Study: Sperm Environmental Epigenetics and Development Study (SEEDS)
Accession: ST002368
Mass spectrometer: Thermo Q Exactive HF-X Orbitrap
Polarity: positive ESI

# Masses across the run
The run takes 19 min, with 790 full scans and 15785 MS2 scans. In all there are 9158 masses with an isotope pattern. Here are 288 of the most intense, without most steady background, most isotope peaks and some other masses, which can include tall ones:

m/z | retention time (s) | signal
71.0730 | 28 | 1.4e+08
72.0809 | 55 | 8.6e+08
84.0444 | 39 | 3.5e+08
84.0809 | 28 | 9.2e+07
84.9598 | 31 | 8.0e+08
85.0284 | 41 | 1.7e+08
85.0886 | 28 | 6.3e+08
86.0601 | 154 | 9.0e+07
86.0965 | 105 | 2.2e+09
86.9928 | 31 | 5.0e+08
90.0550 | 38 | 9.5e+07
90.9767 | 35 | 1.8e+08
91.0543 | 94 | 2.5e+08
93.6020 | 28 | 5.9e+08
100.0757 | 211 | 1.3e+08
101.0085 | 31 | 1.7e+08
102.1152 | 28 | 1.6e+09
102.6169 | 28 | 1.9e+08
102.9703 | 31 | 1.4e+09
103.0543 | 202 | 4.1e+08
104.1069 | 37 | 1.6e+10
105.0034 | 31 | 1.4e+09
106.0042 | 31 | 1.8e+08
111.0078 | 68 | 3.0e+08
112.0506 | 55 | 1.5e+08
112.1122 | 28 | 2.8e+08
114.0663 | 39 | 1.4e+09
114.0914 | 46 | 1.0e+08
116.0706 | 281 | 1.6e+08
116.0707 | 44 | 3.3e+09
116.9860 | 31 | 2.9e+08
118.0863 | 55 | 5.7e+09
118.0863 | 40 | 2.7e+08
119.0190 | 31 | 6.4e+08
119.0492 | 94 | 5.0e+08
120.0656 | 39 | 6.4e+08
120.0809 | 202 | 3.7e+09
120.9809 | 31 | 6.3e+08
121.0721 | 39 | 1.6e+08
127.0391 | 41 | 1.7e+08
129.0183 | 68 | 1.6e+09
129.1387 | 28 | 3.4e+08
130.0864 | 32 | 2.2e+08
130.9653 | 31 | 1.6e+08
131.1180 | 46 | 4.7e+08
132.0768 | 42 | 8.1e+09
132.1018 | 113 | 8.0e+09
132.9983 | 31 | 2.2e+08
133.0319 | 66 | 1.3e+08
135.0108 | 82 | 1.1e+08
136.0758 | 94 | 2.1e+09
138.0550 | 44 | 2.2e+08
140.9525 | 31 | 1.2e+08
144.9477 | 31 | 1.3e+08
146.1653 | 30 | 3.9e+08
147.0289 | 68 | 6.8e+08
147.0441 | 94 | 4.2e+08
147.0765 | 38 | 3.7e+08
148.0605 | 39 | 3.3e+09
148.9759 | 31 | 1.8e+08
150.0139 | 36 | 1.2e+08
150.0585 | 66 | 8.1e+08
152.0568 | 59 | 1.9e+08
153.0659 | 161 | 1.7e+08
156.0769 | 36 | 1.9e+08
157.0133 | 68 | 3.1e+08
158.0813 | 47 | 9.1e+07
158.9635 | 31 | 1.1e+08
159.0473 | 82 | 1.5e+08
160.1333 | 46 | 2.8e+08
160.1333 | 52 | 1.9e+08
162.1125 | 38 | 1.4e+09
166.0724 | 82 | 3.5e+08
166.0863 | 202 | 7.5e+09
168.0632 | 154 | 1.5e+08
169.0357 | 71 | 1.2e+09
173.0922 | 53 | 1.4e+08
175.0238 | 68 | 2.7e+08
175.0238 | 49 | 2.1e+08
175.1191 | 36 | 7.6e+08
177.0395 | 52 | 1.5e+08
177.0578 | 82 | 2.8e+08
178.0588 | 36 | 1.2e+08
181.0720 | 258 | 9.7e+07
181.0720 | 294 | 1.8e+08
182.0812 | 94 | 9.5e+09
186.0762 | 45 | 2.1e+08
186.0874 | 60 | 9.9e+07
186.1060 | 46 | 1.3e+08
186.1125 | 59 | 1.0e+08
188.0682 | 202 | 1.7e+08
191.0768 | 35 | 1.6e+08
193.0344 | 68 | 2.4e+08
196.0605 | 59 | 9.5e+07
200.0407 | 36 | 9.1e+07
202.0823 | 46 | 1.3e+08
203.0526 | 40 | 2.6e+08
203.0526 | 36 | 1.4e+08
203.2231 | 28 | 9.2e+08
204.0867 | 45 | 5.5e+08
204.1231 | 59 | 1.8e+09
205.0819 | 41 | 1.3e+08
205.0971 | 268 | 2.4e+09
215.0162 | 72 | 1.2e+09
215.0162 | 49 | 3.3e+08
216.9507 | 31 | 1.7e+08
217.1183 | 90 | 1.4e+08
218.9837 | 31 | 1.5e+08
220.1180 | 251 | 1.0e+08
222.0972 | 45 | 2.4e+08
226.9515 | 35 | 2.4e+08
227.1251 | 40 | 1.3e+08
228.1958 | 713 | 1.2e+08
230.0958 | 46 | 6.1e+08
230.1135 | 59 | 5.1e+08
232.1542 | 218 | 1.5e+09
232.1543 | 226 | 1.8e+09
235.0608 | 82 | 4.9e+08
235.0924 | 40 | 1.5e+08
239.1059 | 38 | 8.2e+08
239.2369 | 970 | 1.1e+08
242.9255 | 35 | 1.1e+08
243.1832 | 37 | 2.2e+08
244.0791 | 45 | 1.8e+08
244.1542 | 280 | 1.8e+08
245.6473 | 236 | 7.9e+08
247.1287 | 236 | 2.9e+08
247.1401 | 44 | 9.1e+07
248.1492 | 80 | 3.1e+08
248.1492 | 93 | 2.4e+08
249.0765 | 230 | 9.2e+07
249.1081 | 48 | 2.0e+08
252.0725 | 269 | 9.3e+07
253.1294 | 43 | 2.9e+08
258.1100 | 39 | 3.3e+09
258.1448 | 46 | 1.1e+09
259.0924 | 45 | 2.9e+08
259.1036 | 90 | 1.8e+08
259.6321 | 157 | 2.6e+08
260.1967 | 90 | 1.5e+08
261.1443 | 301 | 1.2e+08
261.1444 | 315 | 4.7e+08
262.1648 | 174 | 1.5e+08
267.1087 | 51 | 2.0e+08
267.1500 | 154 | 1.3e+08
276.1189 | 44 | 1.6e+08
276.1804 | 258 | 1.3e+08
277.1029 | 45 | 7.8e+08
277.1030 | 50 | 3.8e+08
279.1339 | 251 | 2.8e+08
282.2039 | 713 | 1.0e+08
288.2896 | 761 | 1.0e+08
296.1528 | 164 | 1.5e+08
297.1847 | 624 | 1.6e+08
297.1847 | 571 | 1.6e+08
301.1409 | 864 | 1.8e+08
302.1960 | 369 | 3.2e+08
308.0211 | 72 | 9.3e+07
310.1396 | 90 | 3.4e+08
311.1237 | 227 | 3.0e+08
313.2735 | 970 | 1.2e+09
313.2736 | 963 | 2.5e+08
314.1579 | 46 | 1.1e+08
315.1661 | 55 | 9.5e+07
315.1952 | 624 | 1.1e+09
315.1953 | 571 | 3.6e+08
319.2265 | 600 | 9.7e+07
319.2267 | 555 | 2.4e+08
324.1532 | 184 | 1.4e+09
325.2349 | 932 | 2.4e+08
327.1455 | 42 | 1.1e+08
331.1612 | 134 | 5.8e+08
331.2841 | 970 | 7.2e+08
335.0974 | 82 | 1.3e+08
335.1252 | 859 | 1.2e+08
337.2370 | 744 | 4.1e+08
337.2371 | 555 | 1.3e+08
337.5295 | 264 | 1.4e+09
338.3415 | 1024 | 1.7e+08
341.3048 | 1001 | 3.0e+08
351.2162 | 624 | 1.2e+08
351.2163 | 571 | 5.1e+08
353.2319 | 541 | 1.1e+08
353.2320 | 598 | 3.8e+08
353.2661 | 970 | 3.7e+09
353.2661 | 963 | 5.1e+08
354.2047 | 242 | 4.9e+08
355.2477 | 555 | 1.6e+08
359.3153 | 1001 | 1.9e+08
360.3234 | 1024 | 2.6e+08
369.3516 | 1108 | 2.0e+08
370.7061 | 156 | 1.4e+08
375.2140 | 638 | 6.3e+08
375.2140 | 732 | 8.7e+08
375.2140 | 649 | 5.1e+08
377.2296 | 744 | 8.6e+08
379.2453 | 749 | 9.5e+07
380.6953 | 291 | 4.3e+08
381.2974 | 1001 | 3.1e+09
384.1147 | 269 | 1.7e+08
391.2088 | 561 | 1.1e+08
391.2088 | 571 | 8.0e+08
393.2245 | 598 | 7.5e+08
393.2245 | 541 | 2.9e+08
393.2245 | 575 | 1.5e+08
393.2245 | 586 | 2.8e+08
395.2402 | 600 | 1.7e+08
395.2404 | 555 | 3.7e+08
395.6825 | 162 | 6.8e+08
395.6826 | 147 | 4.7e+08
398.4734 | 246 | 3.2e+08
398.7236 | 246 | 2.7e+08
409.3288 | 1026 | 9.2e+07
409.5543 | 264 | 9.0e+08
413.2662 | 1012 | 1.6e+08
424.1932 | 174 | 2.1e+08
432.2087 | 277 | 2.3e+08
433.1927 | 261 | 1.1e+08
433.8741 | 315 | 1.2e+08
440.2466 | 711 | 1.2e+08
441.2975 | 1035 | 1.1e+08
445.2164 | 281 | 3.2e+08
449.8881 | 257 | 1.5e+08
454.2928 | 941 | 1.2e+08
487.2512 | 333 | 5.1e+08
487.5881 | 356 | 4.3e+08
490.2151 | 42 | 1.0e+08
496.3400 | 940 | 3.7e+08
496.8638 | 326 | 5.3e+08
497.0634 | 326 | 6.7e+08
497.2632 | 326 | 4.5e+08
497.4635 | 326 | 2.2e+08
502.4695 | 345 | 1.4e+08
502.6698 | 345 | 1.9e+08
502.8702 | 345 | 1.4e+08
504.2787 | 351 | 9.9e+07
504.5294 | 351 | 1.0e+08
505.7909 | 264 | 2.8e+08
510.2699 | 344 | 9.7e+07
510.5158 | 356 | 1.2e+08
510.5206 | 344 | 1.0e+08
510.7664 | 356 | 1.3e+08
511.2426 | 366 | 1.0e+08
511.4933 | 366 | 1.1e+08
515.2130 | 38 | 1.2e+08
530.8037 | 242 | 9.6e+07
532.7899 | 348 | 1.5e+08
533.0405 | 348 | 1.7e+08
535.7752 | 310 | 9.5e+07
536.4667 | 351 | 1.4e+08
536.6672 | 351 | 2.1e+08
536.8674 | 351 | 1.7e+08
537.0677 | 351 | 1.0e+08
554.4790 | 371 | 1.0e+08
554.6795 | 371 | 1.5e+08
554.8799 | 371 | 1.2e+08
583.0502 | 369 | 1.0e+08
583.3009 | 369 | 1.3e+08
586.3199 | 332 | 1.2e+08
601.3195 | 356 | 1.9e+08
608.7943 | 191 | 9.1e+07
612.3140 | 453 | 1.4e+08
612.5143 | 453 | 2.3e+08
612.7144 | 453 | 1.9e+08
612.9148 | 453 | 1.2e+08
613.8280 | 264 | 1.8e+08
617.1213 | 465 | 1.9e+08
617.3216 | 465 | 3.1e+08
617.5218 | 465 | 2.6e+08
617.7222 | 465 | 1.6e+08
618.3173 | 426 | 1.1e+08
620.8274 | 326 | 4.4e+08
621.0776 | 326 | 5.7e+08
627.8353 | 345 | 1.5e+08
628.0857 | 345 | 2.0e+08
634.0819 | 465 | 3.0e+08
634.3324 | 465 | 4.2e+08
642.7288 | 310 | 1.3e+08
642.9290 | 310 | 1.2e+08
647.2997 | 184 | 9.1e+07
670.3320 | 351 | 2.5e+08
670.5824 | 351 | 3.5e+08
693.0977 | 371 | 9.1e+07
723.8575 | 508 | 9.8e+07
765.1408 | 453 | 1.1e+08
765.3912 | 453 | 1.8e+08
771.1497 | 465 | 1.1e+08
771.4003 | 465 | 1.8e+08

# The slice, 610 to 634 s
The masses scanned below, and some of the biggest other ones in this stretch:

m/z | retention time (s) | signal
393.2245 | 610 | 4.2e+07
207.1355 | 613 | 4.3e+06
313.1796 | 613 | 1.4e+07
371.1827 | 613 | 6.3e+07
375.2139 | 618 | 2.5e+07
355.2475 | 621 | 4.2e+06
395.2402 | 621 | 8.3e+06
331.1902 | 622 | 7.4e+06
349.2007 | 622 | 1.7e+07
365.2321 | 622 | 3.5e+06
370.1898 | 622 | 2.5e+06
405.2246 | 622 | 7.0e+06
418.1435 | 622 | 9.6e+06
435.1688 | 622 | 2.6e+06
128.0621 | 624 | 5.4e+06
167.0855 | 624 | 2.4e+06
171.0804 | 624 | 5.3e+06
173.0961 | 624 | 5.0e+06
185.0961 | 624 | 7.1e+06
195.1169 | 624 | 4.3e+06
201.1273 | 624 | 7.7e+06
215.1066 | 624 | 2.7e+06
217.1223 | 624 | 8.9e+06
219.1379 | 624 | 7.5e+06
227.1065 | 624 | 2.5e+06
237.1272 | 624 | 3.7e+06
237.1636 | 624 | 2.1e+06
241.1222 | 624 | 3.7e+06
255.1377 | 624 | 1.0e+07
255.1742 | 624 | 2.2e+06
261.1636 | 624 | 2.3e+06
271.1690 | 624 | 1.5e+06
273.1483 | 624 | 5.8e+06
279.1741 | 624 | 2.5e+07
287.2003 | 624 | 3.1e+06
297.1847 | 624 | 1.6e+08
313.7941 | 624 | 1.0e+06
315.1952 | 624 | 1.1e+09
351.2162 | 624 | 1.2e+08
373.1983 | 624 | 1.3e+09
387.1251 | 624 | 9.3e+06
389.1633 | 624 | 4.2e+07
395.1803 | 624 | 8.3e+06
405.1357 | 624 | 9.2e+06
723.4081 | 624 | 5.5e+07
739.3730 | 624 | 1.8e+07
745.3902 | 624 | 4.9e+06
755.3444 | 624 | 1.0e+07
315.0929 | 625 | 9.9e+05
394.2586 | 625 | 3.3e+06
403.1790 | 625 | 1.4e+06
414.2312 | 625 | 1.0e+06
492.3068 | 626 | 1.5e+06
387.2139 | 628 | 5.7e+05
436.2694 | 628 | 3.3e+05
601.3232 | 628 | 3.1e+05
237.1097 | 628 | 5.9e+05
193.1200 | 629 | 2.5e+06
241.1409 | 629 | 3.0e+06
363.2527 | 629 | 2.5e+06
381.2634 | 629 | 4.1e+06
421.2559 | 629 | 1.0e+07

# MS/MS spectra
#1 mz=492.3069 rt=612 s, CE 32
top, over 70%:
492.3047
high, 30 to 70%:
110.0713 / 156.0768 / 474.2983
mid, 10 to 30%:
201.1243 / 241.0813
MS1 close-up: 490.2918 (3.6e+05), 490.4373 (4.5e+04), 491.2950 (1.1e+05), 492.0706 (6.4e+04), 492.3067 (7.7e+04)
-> Ion formula probably C26H42N3O6+. Likely class: Carboxylic acids and derivatives.
Fragment ions:
  m/z 110.0713 C5H8N3+
  m/z 156.0768 C6H10N3O2+
  m/z 201.1243 C9H17N2O3+
  m/z 241.0813 C10H13N2O5+
  m/z 474.2983 C26H40N3O5+ (loss of H2O)
  m/z 492.3047 C26H42N3O6+ precursor

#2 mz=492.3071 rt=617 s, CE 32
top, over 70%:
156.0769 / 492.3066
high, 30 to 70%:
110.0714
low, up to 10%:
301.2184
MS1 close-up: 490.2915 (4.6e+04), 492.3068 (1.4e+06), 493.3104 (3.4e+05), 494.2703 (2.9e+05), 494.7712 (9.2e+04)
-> C26H42N3O6+; most likely C26H41N3O6 as [M+H]+. No structure assigned.
Structure candidates for C26H41N3O6 [M+H]+, most likely first:
  CCCCCC(O)C=CC1C(O)CC(=O)C1CCCCCCC(=O)NC(Cc1cnc[nH]1)C(=O)O (in silico): 0.17
  none of these: 0.83
Fragment ions:
  m/z 110.0714 C5H8N3+
  m/z 156.0769 C6H10N3O2+
  m/z 492.3066 C26H42N3O6+ precursor

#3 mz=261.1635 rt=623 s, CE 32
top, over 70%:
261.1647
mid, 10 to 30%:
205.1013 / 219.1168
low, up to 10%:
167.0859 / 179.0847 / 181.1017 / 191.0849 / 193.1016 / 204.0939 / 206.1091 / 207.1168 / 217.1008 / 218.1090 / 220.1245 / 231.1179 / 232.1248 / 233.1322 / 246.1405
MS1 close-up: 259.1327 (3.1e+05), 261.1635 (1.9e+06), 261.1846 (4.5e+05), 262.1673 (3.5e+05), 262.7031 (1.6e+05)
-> Composition C20H21+; not identified further.
Fragment ions:
  m/z 167.0859 C13H11+ (loss of C7H10)
  m/z 181.1017 C14H13+ (loss of C6H8)
  m/z 191.0849 C15H11+ (loss of C5H10)
  m/z 193.1016 C15H13+ (loss of C5H8)
  m/z 204.0939 C16H12+•
  m/z 205.1013 C16H13+ (loss of C4H8)
  m/z 206.1091 C16H14+•
  m/z 207.1168 C16H15+ (loss of C4H6)
  m/z 217.1008 C17H13+ (loss of C3H8)
  m/z 218.1090 C17H14+•
  m/z 219.1168 C17H15+ (loss of C3H6)
  m/z 220.1245 C17H16+•
  m/z 231.1179 C18H15+ (loss of C2H6)
  m/z 232.1248 C18H16+•
  m/z 233.1322 C18H17+ (loss of C2H4)
  m/z 246.1405 C19H18+•
  m/z 261.1647 C20H21+ precursor

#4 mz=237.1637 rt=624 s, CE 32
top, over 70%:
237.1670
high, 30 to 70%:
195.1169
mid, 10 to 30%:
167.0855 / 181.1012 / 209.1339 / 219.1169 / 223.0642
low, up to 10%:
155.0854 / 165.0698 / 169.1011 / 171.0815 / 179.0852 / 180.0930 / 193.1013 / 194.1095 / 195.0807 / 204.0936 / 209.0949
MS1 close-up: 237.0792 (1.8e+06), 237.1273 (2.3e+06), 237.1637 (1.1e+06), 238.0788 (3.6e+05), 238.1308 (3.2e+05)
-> Neutral losses: C3H6 to 195.1169, C4H8 to 181.1012. Fragments with one fitting formula: 169.1011 C13H13+, 155.0854 C12H11+. The spectrum may be mixed.

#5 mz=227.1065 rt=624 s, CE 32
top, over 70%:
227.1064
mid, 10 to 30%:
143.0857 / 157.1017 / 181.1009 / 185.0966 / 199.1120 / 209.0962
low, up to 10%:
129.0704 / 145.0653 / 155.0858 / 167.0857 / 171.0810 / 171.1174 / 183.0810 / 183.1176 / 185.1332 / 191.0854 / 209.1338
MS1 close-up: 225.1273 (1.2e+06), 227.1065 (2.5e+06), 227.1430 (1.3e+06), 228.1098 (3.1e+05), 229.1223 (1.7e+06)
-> Composition C15H15O2+; not identified further.
Fragment ions:
  m/z 129.0704 C10H9+ (loss of C5H6O2)
  m/z 143.0857 C11H11+ (loss of C4H4O2)
  m/z 145.0653 C10H9O+ (loss of C5H6O)
  m/z 155.0858 C12H11+ (loss of C3H4O2)
  m/z 157.1017 C12H13+ (loss of C3H2O2)
  m/z 167.0857 C13H11+ (loss of C2H4O2)
  m/z 171.0810 C12H11O+ (loss of C3H4O)
  m/z 171.1174 C13H15+ (loss of C2O2)
  m/z 181.1009 C14H13+ (loss of CH2O2)
  m/z 183.0810 C13H11O+ (loss of C2H4O)
  m/z 183.1176 C14H15+ (loss of CO2)
  m/z 185.0966 C13H13O+ (loss of C2H2O)
  m/z 191.0854 C15H11+ (loss of 2 H2O)
  m/z 199.1120 C14H15O+ (loss of CO)
  m/z 209.0962 C15H13O+ (loss of H2O)
  m/z 227.1064 C15H15O2+ precursor

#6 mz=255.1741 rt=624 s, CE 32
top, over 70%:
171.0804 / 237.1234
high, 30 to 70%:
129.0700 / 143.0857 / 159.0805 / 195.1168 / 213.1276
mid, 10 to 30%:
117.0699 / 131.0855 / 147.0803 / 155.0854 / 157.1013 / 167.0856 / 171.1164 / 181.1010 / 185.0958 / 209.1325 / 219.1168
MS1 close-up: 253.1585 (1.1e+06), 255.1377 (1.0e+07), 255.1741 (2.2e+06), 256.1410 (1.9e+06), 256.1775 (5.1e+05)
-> Composition C18H23O+; not identified further. Another ion of the same compound would help confirm this.
Fragment ions:
  m/z 117.0699 C9H9+ (loss of C9H14O)
  m/z 129.0700 C10H9+ (loss of C8H14O)
  m/z 131.0855 C10H11+ (loss of C8H12O)
  m/z 143.0857 C11H11+ (loss of C7H12O)
  m/z 147.0803 C10H11O+ (loss of C8H12)
  m/z 155.0854 C12H11+ (loss of C6H12O)
  m/z 157.1013 C12H13+ (loss of C6H10O)
  m/z 159.0805 C11H11O+ (loss of C7H12)
  m/z 167.0856 C13H11+ (loss of C5H12O)
  m/z 171.0804 C12H11O+ (loss of C6H12)
  m/z 171.1164 C13H15+ (loss of C5H8O)
  m/z 181.1010 C14H13+ (loss of C4H10O)
  m/z 185.0958 C13H13O+ (loss of C5H10)
  m/z 195.1168 C15H15+ (loss of C3H8O)
  m/z 209.1325 C16H17+ (loss of C2H6O)
  m/z 213.1276 C15H17O+ (loss of C3H6)

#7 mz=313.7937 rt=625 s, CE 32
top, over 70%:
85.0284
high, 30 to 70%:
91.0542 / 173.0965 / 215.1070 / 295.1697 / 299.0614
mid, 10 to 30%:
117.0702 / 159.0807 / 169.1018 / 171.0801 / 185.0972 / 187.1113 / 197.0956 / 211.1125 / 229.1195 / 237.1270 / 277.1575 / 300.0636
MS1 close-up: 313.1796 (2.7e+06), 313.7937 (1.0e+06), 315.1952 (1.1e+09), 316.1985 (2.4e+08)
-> Fragments with one fitting formula: 91.0542 C7H7+, 85.0284 C4H5O2+. Possible markers: 91.0542 (benzyl or tropylium). The spectrum may be mixed.

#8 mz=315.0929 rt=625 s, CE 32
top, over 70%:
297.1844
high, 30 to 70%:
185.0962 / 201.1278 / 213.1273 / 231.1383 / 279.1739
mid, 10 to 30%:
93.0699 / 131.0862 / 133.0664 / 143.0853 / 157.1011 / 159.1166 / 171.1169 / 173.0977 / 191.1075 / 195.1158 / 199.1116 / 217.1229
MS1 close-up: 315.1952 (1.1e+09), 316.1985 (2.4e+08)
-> Fragments with one fitting formula: 93.0699 C7H9+. The spectrum may be mixed.

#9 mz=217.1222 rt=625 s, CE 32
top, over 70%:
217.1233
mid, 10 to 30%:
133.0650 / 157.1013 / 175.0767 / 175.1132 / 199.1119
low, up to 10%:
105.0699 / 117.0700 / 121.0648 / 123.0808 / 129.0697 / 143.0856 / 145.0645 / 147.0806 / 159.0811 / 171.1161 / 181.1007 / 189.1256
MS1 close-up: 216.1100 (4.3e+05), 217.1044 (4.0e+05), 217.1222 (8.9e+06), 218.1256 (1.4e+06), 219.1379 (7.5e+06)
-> Composition C14H17O2+; not identified further.
Fragment ions:
  m/z 105.0699 C8H9+ (loss of C6H8O2)
  m/z 117.0700 C9H9+ (loss of C5H8O2)
  m/z 121.0648 C8H9O+ (loss of C6H8O)
  m/z 123.0808 C8H11O+ (loss of C6H6O)
  m/z 129.0697 C10H9+ (loss of C4H8O2)
  m/z 133.0650 C9H9O+ (loss of C5H8O)
  m/z 143.0856 C11H11+ (loss of C3H6O2)
  m/z 145.0645 C10H9O+ (loss of C4H8O)
  m/z 147.0806 C10H11O+ (loss of C4H6O)
  m/z 157.1013 C12H13+ (loss of C2H4O2)
  m/z 159.0811 C11H11O+ (loss of C3H6O)
  m/z 171.1161 C13H15+ (loss of CH2O2)
  m/z 181.1007 C14H13+ (loss of 2 H2O)
  m/z 199.1119 C14H15O+ (loss of H2O)
  m/z 217.1233 C14H17O2+ precursor

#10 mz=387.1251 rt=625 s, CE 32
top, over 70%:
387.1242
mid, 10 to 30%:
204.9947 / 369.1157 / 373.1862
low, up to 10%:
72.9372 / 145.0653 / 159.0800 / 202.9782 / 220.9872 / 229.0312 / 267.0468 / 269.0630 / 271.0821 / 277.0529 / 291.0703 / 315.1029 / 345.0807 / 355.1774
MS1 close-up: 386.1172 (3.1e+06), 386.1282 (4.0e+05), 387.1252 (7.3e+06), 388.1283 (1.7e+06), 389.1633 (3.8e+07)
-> Neutral losses: H2O to 369.1157.

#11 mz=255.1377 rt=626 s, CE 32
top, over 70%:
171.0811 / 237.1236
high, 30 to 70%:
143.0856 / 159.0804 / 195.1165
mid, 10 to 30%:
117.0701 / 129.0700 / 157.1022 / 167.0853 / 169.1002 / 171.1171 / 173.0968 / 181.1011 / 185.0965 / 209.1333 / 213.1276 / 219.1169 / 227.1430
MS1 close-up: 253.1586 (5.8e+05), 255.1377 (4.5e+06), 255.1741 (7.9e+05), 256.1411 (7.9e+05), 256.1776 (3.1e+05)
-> Neutral losses: 2 H2O to 219.1169, C2H2O to 213.1276, CH2O2 to 209.1333, C2H4O2 to 195.1165. Fragments with one fitting formula: 171.1171 C13H15+, 143.0856 C11H11+, 129.0700 C10H9+, 117.0701 C9H9+.

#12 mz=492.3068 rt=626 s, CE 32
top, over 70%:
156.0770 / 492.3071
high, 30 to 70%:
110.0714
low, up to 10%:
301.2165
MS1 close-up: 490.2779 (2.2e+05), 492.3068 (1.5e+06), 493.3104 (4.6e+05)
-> C26H42N3O6+; most likely C26H41N3O6 as [M+H]+. No structure assigned.
Structure candidates for C26H41N3O6 [M+H]+, most likely first:
  CCCCCC(O)C=CC1C(O)CC(=O)C1CCCCCCC(=O)NC(Cc1cnc[nH]1)C(=O)O (in silico): 0.17
  none of these: 0.83
Fragment ions:
  m/z 110.0714 C5H8N3+
  m/z 156.0770 C6H10N3O2+
  m/z 301.2165 C20H29O2+ (loss of C6H13N3O4)
  m/z 492.3071 C26H42N3O6+ precursor

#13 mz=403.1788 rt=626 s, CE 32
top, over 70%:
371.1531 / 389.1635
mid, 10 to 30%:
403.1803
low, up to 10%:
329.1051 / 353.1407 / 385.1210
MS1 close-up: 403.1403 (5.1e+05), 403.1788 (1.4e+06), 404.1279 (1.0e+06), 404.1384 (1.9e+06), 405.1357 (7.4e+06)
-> Neutral losses: CH4O to 371.1531. Ranked ion formulas (unconfirmed): C19H31O7S+ 0.21.

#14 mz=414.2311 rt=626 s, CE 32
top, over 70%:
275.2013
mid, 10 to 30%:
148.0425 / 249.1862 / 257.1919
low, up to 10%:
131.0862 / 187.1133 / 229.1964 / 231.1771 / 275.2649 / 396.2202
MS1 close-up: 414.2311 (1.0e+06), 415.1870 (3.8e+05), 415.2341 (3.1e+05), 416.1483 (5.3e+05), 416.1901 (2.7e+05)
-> Ion formula probably C21H36NO5S+.
Fragment ions:
  m/z 131.0862 C10H11+
  m/z 148.0425 C5H10NO2S+
  m/z 231.1771 C13H27OS+ (loss of C8H9NO4)
  m/z 275.2013 C18H27O2+ (loss of C3H9NO3S)
  m/z 396.2202 C21H34NO4S+ (loss of H2O)

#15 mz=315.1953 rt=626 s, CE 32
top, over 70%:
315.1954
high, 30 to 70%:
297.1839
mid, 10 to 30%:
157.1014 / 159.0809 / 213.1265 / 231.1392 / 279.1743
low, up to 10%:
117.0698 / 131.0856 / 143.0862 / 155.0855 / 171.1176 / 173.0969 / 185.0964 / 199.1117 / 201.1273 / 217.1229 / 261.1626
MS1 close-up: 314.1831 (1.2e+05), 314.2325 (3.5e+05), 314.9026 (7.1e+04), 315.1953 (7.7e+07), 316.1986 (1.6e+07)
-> Composition C20H27O3+; not identified further.
Structure candidates for C20H28O4 [M+H-H2O]+, most likely first:
  PGB3 (LMFA03010141), CCC=CCC(O)C=CC1=C(CC=CCCCC(=O)O)C(=O)CC1: 0.15
  none of these: 0.85
Fragment ions:
  m/z 117.0698 C9H9+ (loss of C11H18O3)
  m/z 131.0856 C10H11+ (loss of C10H16O3)
  m/z 143.0862 C11H11+ (loss of C9H16O3)
  m/z 155.0855 C12H11+ (loss of C8H16O3)
  m/z 157.1014 C12H13+ (loss of C8H14O3)
  m/z 159.0809 C11H11O+ (loss of C9H16O2)
  m/z 171.1176 C13H15+ (loss of C7H12O3)
  m/z 173.0969 C12H13O+ (loss of C8H14O2)
  m/z 185.0964 C13H13O+ (loss of C7H14O2)
  m/z 199.1117 C14H15O+ (loss of C6H12O2)
  m/z 201.1273 C14H17O+ (loss of C6H10O2)
  m/z 217.1229 C14H17O2+ (loss of C6H10O)
  m/z 279.1743 C20H23O+ (loss of 2 H2O)
  m/z 315.1954 C20H27O3+ precursor

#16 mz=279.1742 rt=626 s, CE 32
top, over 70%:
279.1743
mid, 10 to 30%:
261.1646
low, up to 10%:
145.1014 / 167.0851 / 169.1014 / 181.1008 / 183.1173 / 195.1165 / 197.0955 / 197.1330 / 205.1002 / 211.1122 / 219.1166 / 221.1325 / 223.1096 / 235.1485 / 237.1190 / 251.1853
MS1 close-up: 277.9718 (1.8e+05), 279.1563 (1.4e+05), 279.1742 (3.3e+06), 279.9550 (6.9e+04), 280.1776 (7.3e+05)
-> Elutes with scan 15, which has this ion among its fragments, so it may be a piece formed before the scan. From this scan alone: Tentatively the lipid FA 20:8 (C20H24O2, [M+H-H2O]+).
Fragment ions:
  m/z 145.1014 C11H13+ (loss of C9H10O)
  m/z 167.0851 C13H11+ (loss of C7H12O)
  m/z 169.1014 C13H13+ (loss of C7H10O)
  m/z 181.1008 C14H13+ (loss of C6H10O)
  m/z 183.1173 C14H15+ (loss of C6H8O)
  m/z 195.1165 C15H15+ (loss of C5H8O)
  m/z 197.0955 C14H13O+ (loss of C6H10)
  m/z 197.1330 C15H17+ (loss of C5H6O)
  m/z 211.1122 C15H15O+ (loss of C5H8)
  m/z 219.1166 C17H15+ (loss of C3H8O)
  m/z 221.1325 C17H17+ (loss of C3H6O)
  m/z 235.1485 C18H19+ (loss of C2H4O)
  m/z 261.1646 C20H21+ (loss of H2O)
  m/z 279.1743 C20H23O+ precursor

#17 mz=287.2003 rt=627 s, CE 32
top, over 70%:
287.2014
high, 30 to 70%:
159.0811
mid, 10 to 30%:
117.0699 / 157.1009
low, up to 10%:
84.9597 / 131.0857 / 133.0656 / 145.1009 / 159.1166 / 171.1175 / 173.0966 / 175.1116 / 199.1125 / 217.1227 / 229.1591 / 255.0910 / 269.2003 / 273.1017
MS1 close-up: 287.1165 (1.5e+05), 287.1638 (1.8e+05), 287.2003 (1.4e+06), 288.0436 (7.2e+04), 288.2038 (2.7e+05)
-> Ion formula probably C19H27O2+.
Fragment ions:
  m/z 117.0699 C9H9+ (loss of C10H18O2)
  m/z 131.0857 C10H11+ (loss of C9H16O2)
  m/z 133.0656 C9H9O+ (loss of C10H18O)
  m/z 145.1009 C11H13+ (loss of C8H14O2)
  m/z 157.1009 C12H13+ (loss of C7H14O2)
  m/z 159.0811 C11H11O+ (loss of C8H16O)
  m/z 159.1166 C12H15+ (loss of C7H12O2)
  m/z 171.1175 C13H15+ (loss of C6H12O2)
  m/z 173.0966 C12H13O+ (loss of C7H14O)
  m/z 175.1116 C12H15O+ (loss of C7H12O)
  m/z 199.1125 C14H15O+ (loss of C5H12O)
  m/z 217.1227 C14H17O2+ (loss of C5H10)
  m/z 229.1591 C16H21O+ (loss of C3H6O)
  m/z 287.2014 C19H27O2+ precursor

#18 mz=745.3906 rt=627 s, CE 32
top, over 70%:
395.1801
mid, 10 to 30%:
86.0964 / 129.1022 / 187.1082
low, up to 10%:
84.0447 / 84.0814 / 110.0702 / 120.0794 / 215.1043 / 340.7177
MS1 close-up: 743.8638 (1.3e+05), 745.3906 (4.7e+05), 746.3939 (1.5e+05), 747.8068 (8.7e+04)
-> Fragments with one fitting formula: 129.1022 C6H13N2O+, 86.0964 C5H12N+, 84.0814 C5H10N+, 84.0447 C4H6NO+.

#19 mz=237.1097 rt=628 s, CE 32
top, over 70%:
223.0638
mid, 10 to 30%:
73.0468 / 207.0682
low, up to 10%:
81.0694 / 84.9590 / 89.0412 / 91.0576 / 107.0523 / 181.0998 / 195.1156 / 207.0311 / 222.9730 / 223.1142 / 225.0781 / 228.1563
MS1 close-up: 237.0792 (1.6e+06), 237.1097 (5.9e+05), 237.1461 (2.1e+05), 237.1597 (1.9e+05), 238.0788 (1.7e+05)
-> Reads as siloxane background ion. The spectrum may be mixed.

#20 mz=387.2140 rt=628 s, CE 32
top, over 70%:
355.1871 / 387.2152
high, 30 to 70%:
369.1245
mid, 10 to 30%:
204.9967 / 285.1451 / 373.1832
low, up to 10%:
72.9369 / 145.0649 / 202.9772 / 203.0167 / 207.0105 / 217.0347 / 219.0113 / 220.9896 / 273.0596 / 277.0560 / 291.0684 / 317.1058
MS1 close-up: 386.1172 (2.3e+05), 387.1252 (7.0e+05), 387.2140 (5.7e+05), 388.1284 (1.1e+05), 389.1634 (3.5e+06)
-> Composition C21H32NaO5+; not identified further. Another ion of the same compound would help confirm this.
Fragment ions:
  m/z 145.0649 C10H9O+
  m/z 355.1871 C20H28NaO4+ (loss of CH4O)
  m/z 387.2152 C21H32NaO5+ precursor

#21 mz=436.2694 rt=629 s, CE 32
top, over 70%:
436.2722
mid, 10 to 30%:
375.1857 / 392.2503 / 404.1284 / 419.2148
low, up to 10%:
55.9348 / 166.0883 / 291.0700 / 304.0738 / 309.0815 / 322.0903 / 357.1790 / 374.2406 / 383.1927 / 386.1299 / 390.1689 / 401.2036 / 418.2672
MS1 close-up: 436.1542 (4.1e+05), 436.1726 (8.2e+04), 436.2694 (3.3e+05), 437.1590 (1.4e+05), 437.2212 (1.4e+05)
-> Composition C24H38NO6+; not identified further. A better scan would help confirm this. The spectrum may be mixed.

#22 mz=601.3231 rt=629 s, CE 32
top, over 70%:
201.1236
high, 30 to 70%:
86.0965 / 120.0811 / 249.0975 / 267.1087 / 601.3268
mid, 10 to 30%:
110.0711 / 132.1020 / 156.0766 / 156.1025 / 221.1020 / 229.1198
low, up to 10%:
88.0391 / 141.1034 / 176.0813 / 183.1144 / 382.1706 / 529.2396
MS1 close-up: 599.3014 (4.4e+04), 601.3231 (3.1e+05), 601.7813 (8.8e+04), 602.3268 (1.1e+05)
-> Fragments with one fitting formula: 156.1025 C8H14NO2+, 156.0766 C6H10N3O2+, 132.1020 C6H14NO2+, 120.0811 C8H10N+, 110.0711 C5H8N3+, 86.0965 C5H12N+. Possible markers: 120.0811 (phenylalanine immonium), 110.0711 (histidine immonium), 86.0965 (leucine or isoleucine immonium).

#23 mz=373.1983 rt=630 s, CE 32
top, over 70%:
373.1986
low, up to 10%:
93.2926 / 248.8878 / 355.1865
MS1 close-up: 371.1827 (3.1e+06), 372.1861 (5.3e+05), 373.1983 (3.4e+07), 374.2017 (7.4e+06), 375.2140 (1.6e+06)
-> Composition C20H30NaO5+; not identified further. A better scan would help confirm this.

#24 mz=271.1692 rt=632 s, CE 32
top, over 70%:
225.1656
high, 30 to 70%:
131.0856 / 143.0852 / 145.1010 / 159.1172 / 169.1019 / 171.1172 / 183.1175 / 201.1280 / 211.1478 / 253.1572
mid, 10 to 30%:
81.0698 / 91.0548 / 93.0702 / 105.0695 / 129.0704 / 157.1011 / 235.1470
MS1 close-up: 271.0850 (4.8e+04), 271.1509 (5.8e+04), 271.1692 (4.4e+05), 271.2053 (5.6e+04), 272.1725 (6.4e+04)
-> Neutral losses: C2H4O2 to 211.1478. Fragments with one fitting formula: 171.1172 C13H15+, 169.1019 C13H13+, 159.1172 C12H15+, 157.1011 C12H13+, 145.1010 C11H13+, 143.0852 C11H11+, 131.0856 C10H11+, 129.0704 C10H9+, 105.0695 C8H9+, 93.0702 C7H9+, 91.0548 C7H7+, 81.0698 C6H9+. Possible markers: 91.0548 (benzyl or tropylium).

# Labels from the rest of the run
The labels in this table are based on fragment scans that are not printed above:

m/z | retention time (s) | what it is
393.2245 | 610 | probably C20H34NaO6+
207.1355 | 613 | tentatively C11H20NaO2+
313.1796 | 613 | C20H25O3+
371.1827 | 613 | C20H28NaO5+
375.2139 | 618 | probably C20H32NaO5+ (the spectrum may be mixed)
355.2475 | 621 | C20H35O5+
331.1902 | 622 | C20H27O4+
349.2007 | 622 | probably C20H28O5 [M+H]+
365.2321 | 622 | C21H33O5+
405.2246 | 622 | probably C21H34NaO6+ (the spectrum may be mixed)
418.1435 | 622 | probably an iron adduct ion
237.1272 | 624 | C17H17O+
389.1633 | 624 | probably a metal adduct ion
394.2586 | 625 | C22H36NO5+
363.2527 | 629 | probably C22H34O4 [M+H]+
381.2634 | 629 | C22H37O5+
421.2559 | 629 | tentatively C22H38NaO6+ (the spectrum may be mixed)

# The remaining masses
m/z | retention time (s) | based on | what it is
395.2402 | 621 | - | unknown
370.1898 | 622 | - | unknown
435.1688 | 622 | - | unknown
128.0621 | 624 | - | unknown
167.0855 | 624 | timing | probably an in-source fragment of the molecule that gives 279.1741 (tentatively FA 20:8)
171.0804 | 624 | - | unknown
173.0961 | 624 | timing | probably an in-source fragment of the molecule that gives 287.2003 (tentatively C19H27O2+)
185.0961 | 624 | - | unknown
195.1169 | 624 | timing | probably an in-source fragment of the molecule that gives 279.1741 (tentatively FA 20:8)
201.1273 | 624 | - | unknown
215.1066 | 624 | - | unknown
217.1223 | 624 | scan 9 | C14H17O2+
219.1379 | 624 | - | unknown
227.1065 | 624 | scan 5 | C15H15O2+
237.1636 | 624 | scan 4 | unknown
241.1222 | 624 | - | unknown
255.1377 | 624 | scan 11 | unknown
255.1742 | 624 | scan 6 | probably C18H23O+
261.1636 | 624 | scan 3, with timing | probably [M+H-2H2O]+ of the molecule that gives 279.1741 (tentatively FA 20:8)
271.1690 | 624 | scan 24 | unknown
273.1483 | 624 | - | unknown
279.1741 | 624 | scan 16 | tentatively FA 20:8, C20H24O2 [M+H-H2O]+
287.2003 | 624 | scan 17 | tentatively C19H27O2+
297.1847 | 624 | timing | probably [M+H]+ of the molecule that gives 279.1741 (tentatively FA 20:8)
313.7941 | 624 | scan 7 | unknown
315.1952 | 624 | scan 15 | C20H27O3+
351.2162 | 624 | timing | probably [M+H]+ of the molecule that gives 373.1983 (C20H30O5)
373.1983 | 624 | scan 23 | probably C20H30NaO5+, which with 351.2162, 395.1803 and 723.4081 fits [M+Na]+ of C20H30O5
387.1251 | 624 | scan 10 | unknown
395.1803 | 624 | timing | probably [M+2Na-H]+ of the molecule that gives 373.1983 (C20H30O5)
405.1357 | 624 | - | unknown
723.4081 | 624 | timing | probably [2M+Na]+ of the molecule that gives 373.1983 (C20H30O5)
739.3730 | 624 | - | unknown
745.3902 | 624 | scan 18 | unknown
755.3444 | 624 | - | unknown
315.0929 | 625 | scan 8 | unknown
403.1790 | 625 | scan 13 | unknown
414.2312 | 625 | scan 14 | tentatively C21H36NO5S+
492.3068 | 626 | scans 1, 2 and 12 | probably C26H41N3O6 [M+H]+
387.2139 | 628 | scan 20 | probably C21H32NaO5+
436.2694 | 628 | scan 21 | probably C24H38NO6+ (the spectrum may be mixed)
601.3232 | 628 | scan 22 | unknown
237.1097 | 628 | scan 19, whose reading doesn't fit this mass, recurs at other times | unknown (perhaps background, or a peak's tail)
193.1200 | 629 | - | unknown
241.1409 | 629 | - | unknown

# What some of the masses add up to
- At 624 s, 5 masses probably come from one molecule, tentatively FA 20:8 (C20H24O2): 279.1741 [M+H-H2O]+, 297.1847 [M+H]+, 261.1636 [M+H-2H2O]+, 167.0855 fragment and 195.1169 fragment.
- At 624 s, 4 masses probably come from one molecule, C20H30O5: 373.1983 [M+Na]+, 351.2162 [M+H]+, 395.1803 [M+2Na-H]+ and 723.4081 [2M+Na]+.